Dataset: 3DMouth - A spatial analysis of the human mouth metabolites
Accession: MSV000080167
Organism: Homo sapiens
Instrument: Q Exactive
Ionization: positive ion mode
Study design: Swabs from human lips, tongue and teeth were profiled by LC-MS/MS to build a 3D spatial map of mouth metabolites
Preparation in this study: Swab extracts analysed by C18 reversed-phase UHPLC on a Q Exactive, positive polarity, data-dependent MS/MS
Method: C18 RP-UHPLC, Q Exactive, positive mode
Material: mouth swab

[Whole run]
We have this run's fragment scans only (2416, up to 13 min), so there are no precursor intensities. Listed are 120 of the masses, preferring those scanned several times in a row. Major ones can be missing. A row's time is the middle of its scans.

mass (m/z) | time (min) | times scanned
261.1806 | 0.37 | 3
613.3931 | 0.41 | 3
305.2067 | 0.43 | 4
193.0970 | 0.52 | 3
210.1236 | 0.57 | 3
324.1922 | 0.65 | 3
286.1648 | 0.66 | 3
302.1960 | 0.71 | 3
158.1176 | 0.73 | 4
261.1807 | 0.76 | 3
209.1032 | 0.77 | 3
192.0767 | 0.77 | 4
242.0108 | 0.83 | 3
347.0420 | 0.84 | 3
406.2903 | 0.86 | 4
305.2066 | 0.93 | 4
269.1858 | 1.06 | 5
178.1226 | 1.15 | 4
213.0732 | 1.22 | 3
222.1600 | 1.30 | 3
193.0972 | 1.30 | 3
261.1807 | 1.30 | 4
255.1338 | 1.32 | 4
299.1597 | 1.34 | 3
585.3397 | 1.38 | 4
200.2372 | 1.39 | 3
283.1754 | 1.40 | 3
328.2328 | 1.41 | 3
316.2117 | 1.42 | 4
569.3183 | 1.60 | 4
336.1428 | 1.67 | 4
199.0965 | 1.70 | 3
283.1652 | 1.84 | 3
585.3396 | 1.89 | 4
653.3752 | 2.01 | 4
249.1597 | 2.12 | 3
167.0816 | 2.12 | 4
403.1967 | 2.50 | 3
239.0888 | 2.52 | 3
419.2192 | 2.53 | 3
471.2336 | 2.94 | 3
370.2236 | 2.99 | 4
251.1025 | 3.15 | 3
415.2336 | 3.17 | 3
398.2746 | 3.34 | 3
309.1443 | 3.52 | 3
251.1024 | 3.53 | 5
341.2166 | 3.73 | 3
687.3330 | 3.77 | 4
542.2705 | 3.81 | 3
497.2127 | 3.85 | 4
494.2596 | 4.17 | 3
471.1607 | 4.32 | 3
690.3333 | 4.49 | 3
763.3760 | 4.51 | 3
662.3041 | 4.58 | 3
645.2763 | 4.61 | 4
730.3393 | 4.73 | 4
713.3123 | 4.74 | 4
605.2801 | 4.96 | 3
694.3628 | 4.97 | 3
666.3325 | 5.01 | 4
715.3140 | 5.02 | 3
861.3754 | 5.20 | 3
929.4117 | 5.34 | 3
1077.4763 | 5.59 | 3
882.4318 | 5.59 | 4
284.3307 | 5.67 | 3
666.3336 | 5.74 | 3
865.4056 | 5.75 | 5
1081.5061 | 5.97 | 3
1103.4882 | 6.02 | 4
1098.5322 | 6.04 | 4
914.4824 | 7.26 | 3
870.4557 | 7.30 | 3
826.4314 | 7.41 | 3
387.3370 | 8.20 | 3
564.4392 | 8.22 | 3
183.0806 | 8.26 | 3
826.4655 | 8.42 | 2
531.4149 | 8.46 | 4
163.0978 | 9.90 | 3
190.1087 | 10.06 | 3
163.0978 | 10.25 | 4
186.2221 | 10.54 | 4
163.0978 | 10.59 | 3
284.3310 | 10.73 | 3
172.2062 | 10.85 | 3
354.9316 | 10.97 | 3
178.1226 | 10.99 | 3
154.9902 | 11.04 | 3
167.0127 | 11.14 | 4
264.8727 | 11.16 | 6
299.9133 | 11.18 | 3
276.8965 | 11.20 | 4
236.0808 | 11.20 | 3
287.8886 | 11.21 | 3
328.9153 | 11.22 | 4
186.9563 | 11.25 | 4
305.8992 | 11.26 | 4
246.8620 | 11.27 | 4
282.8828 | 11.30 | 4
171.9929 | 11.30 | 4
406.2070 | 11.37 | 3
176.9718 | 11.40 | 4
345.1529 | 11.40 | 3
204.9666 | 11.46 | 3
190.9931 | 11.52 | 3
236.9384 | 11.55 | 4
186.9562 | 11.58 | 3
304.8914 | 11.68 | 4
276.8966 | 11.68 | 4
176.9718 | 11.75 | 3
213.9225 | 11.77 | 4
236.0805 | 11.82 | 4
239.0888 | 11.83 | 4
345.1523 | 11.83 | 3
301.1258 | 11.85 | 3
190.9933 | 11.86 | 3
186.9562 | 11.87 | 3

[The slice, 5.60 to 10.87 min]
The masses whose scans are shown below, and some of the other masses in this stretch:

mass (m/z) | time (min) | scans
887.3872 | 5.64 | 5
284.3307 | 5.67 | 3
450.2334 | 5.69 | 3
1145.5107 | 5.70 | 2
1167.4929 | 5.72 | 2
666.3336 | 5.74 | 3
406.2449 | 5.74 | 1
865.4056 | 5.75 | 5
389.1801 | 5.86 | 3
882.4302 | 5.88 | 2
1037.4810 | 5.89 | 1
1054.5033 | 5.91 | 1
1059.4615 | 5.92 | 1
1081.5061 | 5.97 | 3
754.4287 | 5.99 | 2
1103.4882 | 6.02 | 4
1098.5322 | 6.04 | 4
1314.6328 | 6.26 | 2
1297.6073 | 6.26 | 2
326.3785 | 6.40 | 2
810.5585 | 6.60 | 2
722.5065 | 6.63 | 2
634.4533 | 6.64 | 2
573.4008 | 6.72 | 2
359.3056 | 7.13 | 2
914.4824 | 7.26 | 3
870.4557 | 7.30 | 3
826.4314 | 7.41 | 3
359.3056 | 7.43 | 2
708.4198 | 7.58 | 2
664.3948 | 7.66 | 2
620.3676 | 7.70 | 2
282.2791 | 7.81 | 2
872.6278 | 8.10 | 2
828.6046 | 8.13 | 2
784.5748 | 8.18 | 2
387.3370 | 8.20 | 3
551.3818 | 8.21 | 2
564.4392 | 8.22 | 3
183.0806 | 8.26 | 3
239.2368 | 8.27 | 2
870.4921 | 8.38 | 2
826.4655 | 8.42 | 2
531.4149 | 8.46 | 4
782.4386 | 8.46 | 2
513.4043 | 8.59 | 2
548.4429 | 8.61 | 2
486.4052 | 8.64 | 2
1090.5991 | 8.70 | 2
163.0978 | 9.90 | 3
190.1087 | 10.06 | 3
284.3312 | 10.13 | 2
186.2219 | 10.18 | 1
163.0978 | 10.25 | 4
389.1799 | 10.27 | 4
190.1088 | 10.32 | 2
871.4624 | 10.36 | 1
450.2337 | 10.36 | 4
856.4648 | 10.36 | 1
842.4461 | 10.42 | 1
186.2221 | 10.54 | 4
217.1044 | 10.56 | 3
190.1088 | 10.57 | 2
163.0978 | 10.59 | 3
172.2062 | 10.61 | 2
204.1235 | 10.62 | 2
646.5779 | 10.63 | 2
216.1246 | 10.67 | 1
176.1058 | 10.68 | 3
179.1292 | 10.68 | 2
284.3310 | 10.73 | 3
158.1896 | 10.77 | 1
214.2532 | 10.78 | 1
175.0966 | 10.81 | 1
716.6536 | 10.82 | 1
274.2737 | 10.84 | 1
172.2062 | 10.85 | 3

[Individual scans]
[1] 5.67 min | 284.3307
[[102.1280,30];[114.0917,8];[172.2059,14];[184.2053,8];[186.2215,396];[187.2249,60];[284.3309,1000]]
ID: Tentative composition C19H42N+. Estimated probability 0.77.
Assigned peaks: 102.1280: C6H16N+; 186.2215: C12H28N+; 284.3309: precursor

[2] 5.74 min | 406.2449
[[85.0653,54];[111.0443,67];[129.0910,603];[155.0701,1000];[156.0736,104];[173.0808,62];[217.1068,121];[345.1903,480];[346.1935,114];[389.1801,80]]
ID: Ranked ion formulas (unconfirmed): C19H36NO8+, score 0.26. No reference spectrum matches.

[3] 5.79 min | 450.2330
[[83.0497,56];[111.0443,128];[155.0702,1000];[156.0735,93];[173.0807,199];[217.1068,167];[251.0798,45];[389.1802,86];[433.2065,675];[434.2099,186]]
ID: [M+NH4]+ of C20H32O10, probably 1,4,7,14,17,20-hexaoxacyclohexacosane-8,13,21,26-tetrone, O=C1CCCCC(=O)OCCOCCOC(=O)CCCCC(=O)OCCOCCO1. Estimated probability 0.74. Likely class: Carboxylic acids and derivatives.
Possible structures for C20H32O10 [M+NH4]+ (probability): 1,4,7,14,17,20-hexaoxacyclohexacosane-8,13,21,26-tetrone, O=C1CCCCC(=O)OCCOCCOC(=O)CCCCC(=O)OCCOCCO1: 74%; other: 26%
Assigned peaks: 83.0497: C5H7O+; 111.0443: C6H7O2+; 217.1068: C10H17O5+; 389.1802: C18H29O9+; 433.2065: C20H33O10+

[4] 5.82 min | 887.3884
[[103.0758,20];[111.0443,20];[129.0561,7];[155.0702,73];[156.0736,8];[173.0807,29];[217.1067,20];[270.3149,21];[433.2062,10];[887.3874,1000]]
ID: Likely formula C40H64O20 ([M+Na]+, ion C40H64NaO20+). Another ion of the same compound would help confirm this. Estimated probability 0.84.
Assigned peaks: 103.0758: C5H11O2+; 111.0443: C6H7O2+; 129.0561: C6H9O3+; 887.3874: precursor

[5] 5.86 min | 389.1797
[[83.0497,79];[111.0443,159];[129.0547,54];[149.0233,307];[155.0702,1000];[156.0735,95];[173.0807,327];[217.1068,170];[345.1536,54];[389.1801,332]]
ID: Tentatively 1,4,7,14,17-pentaoxacyclotricosane-8,13,18,23-tetrone, O=C1CCCCC(=O)OCCOC(=O)CCCCC(=O)OCCOCCO1 (C18H28O9, [M+H]+). Estimated probability 0.65.
Possible structures for C18H28O9 [M+H]+ (probability): 1,4,7,14,17-pentaoxacyclotricosane-8,13,18,23-tetrone, O=C1CCCCC(=O)OCCOC(=O)CCCCC(=O)OCCOCCO1: 65%; other: 35%
Assigned peaks: 83.0497: C5H7O+; 111.0443: C6H7O2+; 129.0547: C6H9O3+; 149.0233: C8H5O3+; 217.1068: C10H17O5+; 345.1536: C16H25O8+; 389.1801: precursor

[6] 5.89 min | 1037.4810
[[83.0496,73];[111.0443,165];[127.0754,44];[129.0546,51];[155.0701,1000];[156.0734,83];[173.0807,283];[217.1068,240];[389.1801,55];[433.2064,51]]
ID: Tentative composition C48H77O24+. Estimated probability 0.85.
Assigned peaks: 83.0496: C5H7O+; 111.0443: C6H7O2+; 127.0754: C7H11O2+; 129.0546: C6H9O3+; 217.1068: C10H17O5+; 389.1801: C18H29O9+

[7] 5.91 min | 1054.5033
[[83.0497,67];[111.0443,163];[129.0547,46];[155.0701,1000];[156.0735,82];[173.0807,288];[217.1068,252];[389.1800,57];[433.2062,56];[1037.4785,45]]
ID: Tentative composition C48H80NO24+. Estimated probability 0.69.
Assigned peaks: 83.0497: C5H7O+; 111.0443: C6H7O2+; 129.0547: C6H9O3+; 217.1068: C10H17O5+; 389.1800: C18H29O9+; 1037.4785: C48H77O24+

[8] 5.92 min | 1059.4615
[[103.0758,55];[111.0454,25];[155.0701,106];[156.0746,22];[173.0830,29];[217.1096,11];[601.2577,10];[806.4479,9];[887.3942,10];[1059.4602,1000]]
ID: Likely formula C48H76O24 ([M+Na]+, ion C48H76NaO24+). Another ion of the same compound would help confirm this. Estimated probability 0.72.
Assigned peaks: 103.0758: C5H11O2+; 111.0454: C6H7O2+; 217.1096: C10H17O5+; 1059.4602: precursor

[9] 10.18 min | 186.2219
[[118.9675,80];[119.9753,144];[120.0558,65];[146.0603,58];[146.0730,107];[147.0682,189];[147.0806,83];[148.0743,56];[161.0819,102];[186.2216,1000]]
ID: Tentative composition C12H28N+. May be an in-source fragment.

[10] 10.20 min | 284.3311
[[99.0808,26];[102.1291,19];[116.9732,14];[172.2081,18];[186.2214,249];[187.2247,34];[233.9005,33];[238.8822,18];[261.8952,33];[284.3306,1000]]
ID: Tentative composition C19H42N+. A better scan would help confirm this. Estimated probability 0.81.
Assigned peaks: 102.1291: C6H16N+; 172.2081: C11H26N+; 186.2214: C12H28N+; 284.3306: precursor

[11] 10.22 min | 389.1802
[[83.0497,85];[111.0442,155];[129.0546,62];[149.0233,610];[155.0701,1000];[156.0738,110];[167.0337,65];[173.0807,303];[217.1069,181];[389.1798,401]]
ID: Tentatively 1,4,7,14,17-pentaoxacyclotricosane-8,13,18,23-tetrone, O=C1CCCCC(=O)OCCOC(=O)CCCCC(=O)OCCOCCO1 (C18H28O9, [M+H]+). Estimated probability 0.65.
Possible structures for C18H28O9 [M+H]+ (probability): 1,4,7,14,17-pentaoxacyclotricosane-8,13,18,23-tetrone, O=C1CCCCC(=O)OCCOC(=O)CCCCC(=O)OCCOCCO1: 65%; other: 35%
Assigned peaks: 83.0497: C5H7O+; 111.0442: C6H7O2+; 129.0546: C6H9O3+; 149.0233: C8H5O3+; 167.0337: C8H7O4+; 217.1069: C10H17O5+; 389.1798: precursor

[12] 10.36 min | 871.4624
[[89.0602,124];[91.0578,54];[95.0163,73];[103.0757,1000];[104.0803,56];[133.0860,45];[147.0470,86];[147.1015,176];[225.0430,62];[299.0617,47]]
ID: Tentative composition C51H67O12+. Estimated probability 0.51.
Assigned peaks: 103.0757: C5H11O2+; 147.1015: C7H15O3+; 299.0617: C9H15O11+

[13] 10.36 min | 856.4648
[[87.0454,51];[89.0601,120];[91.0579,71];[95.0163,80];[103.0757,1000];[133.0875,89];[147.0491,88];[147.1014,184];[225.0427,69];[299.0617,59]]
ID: Low-mass fragments fit 89.0601 C4H9O2+, 87.0454 C4H7O2+. No confident formula. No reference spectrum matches.

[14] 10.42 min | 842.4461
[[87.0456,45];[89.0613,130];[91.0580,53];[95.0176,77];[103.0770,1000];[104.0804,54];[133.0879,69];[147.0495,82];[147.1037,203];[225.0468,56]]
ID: Low-mass fragments fit 103.0770 C5H11O2+, 89.0613 C4H9O2+. No confident formula. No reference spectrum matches.

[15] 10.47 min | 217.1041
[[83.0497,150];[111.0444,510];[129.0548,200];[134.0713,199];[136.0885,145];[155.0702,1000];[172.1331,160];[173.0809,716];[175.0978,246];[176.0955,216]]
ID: Ranked ion formulas (unconfirmed): C9H14N4NaO+, score 0.19. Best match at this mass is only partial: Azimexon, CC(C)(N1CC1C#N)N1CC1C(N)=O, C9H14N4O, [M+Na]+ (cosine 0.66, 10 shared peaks).

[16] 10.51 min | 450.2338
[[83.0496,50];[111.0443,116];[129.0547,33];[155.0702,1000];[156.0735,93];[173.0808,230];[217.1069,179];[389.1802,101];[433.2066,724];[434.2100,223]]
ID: [M+NH4]+ of C20H32O10, probably 1,4,7,14,17,20-hexaoxacyclohexacosane-8,13,21,26-tetrone, O=C1CCCCC(=O)OCCOCCOC(=O)CCCCC(=O)OCCOCCO1. Estimated probability 0.74. Likely class: Carboxylic acids and derivatives.
Possible structures for C20H32O10 [M+NH4]+ (probability): 1,4,7,14,17,20-hexaoxacyclohexacosane-8,13,21,26-tetrone, O=C1CCCCC(=O)OCCOCCOC(=O)CCCCC(=O)OCCOCCO1: 74%; other: 26%
Assigned peaks: 83.0496: C5H7O+; 111.0443: C6H7O2+; 217.1069: C10H17O5+; 389.1802: C18H29O9+; 433.2066: C20H33O10+

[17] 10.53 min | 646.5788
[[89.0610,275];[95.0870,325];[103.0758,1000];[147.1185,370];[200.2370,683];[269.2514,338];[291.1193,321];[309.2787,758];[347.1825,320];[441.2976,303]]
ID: Tentative composition C41H76NO4+. A better scan would help confirm this. Estimated probability 0.68.
Assigned peaks: 95.0870: C7H11+; 103.0758: C5H11O2+; 147.1185: C11H15+; 200.2370: C13H30N+; 309.2787: C20H37O2+

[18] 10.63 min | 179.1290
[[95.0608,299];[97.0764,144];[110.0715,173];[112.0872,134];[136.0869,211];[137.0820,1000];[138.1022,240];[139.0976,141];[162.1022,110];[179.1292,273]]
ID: Composition C9H15N4+; not identified further. A better scan would help confirm this. Estimated probability 0.97.
Assigned peaks: 95.0608: C5H7N2+; 97.0764: C5H9N2+; 110.0715: C5H8N3+; 112.0872: C5H10N3+; 136.0869: C7H10N3+; 137.0820: C6H9N4+; 138.1022: C7H12N3+; 139.0976: C6H11N4+; 162.1022: C9H12N3+; 179.1292: precursor

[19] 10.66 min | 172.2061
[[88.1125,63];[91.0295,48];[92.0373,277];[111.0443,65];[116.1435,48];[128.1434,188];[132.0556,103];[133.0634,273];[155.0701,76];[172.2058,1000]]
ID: Tentative composition C11H26N+. A better scan would help confirm this.

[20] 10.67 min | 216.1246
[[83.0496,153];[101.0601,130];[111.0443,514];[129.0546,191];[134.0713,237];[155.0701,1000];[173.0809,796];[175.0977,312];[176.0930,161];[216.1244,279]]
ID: Tentative composition C11H14N5+. Another ion of the same compound would help confirm this.

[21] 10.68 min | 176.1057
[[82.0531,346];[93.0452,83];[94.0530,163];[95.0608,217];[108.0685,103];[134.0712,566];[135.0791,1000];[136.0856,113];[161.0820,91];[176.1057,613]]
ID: Tentative composition C11H14NO+. A better scan would help confirm this.

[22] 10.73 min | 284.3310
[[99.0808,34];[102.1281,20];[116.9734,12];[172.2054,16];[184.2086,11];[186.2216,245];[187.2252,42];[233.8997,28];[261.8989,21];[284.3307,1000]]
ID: Tentative composition C19H42N+. A better scan would help confirm this. Estimated probability 0.81.
Assigned peaks: 102.1281: C6H16N+; 172.2054: C11H26N+; 186.2216: C12H28N+; 284.3307: precursor

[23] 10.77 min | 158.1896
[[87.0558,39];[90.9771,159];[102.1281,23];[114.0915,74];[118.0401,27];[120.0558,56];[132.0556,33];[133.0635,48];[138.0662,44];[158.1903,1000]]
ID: Reads as inorganic or metal-containing ion. A better scan would help confirm this. Estimated probability 0.75.

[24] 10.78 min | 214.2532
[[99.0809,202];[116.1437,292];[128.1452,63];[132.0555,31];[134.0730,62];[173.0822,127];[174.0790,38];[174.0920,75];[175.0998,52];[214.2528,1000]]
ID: Tentative composition C14H32N+. A better scan would help confirm this.

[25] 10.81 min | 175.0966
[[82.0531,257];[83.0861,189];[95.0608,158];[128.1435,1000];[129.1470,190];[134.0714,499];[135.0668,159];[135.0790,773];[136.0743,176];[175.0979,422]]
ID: Composition C9H11N4+; not identified further. A better scan would help confirm this. Estimated probability 0.94.
Assigned peaks: 95.0608: C5H7N2+; 134.0714: C7H8N3+; 135.0668: C6H7N4+; 175.0979: precursor

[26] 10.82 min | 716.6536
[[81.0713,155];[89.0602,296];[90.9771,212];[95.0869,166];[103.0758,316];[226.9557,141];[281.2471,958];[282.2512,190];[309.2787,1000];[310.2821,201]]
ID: Low-mass fragments fit 95.0869 C7H11+, 89.0602 C4H9O2+, 81.0713 C6H9+. No confident formula. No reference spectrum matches.

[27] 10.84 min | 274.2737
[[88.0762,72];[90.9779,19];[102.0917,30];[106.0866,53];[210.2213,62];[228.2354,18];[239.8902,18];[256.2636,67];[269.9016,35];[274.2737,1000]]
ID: Tentative composition C16H36NO2+. Estimated probability 0.67.
Possible structures (probability): Lauryldiethanolamine, CCCCCCCCCCCCN(CCO)CCO as [M+H]+: 13%; Palmitic acid, CCCCCCCCCCCCCCCC(=O)O as [M+NH4]+: 6%; other: 81%
Assigned peaks: 88.0762: C4H10NO+; 102.0917: C5H12NO+; 106.0866: C4H12NO2+; 210.2213: C14H28N+; 256.2636: C16H34NO+; 274.2737: precursor

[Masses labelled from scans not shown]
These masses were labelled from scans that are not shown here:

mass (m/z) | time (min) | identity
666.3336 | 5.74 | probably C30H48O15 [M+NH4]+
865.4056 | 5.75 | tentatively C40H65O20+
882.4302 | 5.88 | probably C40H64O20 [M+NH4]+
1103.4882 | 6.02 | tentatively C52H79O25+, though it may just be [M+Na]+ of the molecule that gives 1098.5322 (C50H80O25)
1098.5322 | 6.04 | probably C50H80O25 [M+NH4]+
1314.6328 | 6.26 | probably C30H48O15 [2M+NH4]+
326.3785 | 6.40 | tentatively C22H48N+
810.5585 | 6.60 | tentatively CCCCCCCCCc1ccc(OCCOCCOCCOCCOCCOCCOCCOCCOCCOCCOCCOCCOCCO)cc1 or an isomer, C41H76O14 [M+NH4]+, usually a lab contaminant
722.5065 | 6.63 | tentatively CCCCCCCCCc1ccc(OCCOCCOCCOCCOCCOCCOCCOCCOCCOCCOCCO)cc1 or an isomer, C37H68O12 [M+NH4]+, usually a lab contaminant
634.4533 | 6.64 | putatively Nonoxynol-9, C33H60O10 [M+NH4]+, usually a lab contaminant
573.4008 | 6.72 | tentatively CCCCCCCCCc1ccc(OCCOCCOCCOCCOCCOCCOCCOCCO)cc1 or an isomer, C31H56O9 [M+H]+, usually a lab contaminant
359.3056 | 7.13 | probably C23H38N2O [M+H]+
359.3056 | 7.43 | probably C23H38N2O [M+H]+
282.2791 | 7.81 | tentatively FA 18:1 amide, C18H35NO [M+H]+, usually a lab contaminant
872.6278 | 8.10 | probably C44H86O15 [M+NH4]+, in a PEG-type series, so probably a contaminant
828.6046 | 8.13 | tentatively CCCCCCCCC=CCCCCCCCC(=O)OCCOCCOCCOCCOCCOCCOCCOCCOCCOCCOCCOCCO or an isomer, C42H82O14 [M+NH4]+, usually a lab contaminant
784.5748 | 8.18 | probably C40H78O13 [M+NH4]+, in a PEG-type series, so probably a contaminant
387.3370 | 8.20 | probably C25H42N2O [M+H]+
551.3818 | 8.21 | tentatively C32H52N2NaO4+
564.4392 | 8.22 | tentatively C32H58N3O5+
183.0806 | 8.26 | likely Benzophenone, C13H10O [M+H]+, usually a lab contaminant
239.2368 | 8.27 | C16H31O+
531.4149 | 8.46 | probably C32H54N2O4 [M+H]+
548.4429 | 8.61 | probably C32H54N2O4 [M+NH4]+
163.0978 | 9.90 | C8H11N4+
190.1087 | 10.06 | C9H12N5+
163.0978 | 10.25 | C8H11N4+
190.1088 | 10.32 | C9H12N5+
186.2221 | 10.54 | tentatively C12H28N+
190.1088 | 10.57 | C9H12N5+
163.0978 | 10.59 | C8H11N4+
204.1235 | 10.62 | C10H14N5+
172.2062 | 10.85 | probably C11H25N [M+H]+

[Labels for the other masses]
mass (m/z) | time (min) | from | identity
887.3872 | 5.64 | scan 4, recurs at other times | probably C40H64O20 [M+Na]+ (perhaps background, or a peak's tail)
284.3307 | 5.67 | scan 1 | tentatively C19H42N+
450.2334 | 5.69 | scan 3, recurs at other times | likely 1,4,7,14,17,20-hexaoxacyclohexacosane-8,13,21,26-tetrone, C20H32O10 [M+NH4]+, usually a lab contaminant (perhaps background, or a peak's tail)
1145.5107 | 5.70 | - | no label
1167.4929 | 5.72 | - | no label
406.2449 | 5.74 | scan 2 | no label
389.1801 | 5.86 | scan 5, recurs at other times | tentatively 1,4,7,14,17-pentaoxacyclotricosane-8,13,18,23-tetrone, C18H28O9 [M+H]+, usually a lab contaminant (perhaps background, or a peak's tail)
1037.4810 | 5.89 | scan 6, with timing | probably [M+H]+ of the molecule that gives 1059.4615 (C48H76O24)
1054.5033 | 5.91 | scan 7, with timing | probably [M+NH4]+ of the molecule that gives 1059.4615 (C48H76O24)
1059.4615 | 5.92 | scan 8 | probably C48H76O24 [M+Na]+
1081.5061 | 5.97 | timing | probably [M+H]+ of the molecule that gives 1098.5322 (C50H80O25)
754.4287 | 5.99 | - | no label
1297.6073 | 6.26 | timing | probably [2M+H]+ of the molecule that gives 1314.6328 (C30H48O15)
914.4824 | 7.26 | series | probably a PEG-type polymer or detergent, one of a series 44.026 Da apart in neutral mass
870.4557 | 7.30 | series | probably a PEG-type polymer or detergent, one of a series 44.026 Da apart in neutral mass
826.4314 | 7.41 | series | probably a PEG-type polymer or detergent, one of a series 44.026 Da apart in neutral mass
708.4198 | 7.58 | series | probably a PEG-type polymer or detergent, one of a series 44.026 Da apart in neutral mass
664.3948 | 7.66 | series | probably a PEG-type polymer or detergent, one of a series 44.026 Da apart in neutral mass
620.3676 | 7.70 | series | probably a PEG-type polymer or detergent, one of a series 44.026 Da apart in neutral mass
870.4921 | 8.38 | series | probably a PEG-type polymer or detergent, one of a series 44.026 Da apart in neutral mass
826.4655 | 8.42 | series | probably a PEG-type polymer or detergent, one of a series 44.026 Da apart in neutral mass
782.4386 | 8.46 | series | probably a PEG-type polymer or detergent, one of a series 44.026 Da apart in neutral mass
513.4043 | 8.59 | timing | probably [M+H-H2O]+ of the molecule that gives 548.4429 (C32H54N2O4)
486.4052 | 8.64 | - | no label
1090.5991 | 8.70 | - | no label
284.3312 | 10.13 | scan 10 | tentatively C19H42N+
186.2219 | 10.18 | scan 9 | tentatively C12H28N+
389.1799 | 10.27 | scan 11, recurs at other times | tentatively 1,4,7,14,17-pentaoxacyclotricosane-8,13,18,23-tetrone, C18H28O9 [M+H]+, usually a lab contaminant (perhaps background, or a peak's tail)
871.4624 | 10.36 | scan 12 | tentatively C51H67O12+
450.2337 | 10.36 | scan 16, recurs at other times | likely 1,4,7,14,17,20-hexaoxacyclohexacosane-8,13,21,26-tetrone, C20H32O10 [M+NH4]+, usually a lab contaminant (perhaps background, or a peak's tail)
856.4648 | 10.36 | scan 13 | no label
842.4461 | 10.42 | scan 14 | no label
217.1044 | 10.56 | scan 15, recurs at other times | no label (perhaps background, or a peak's tail)
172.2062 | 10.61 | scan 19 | tentatively C11H26N+
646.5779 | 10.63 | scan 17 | tentatively C41H76NO4+
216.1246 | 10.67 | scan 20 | tentatively C11H14N5+
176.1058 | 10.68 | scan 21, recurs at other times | tentatively C11H14NO+ (perhaps background, or a peak's tail)
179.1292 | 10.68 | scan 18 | probably C9H15N4+
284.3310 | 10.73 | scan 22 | tentatively C19H42N+
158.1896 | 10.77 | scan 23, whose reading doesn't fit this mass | no label
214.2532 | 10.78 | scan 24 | tentatively C14H32N+
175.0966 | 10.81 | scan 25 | probably C9H11N4+
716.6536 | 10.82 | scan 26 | no label
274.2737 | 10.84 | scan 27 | tentatively C16H36NO2+

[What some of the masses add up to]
- At 5.92 min, 3 masses probably come from one molecule, C48H76O24: 1059.4615 [M+Na]+, 1037.4810 [M+H]+ and 1054.5033 [M+NH4]+.
- At 6.04 min, 2 masses probably come from one molecule, C50H80O25: 1098.5322 [M+NH4]+ and 1081.5061 [M+H]+.
- At 6.26 min, 2 masses probably come from one molecule, C30H48O15: 1314.6328 [2M+NH4]+ and 1297.6073 [2M+H]+.
- At 8.61 min, 2 masses probably come from one molecule, C32H54N2O4: 548.4429 [M+NH4]+ and 513.4043 [M+H-H2O]+.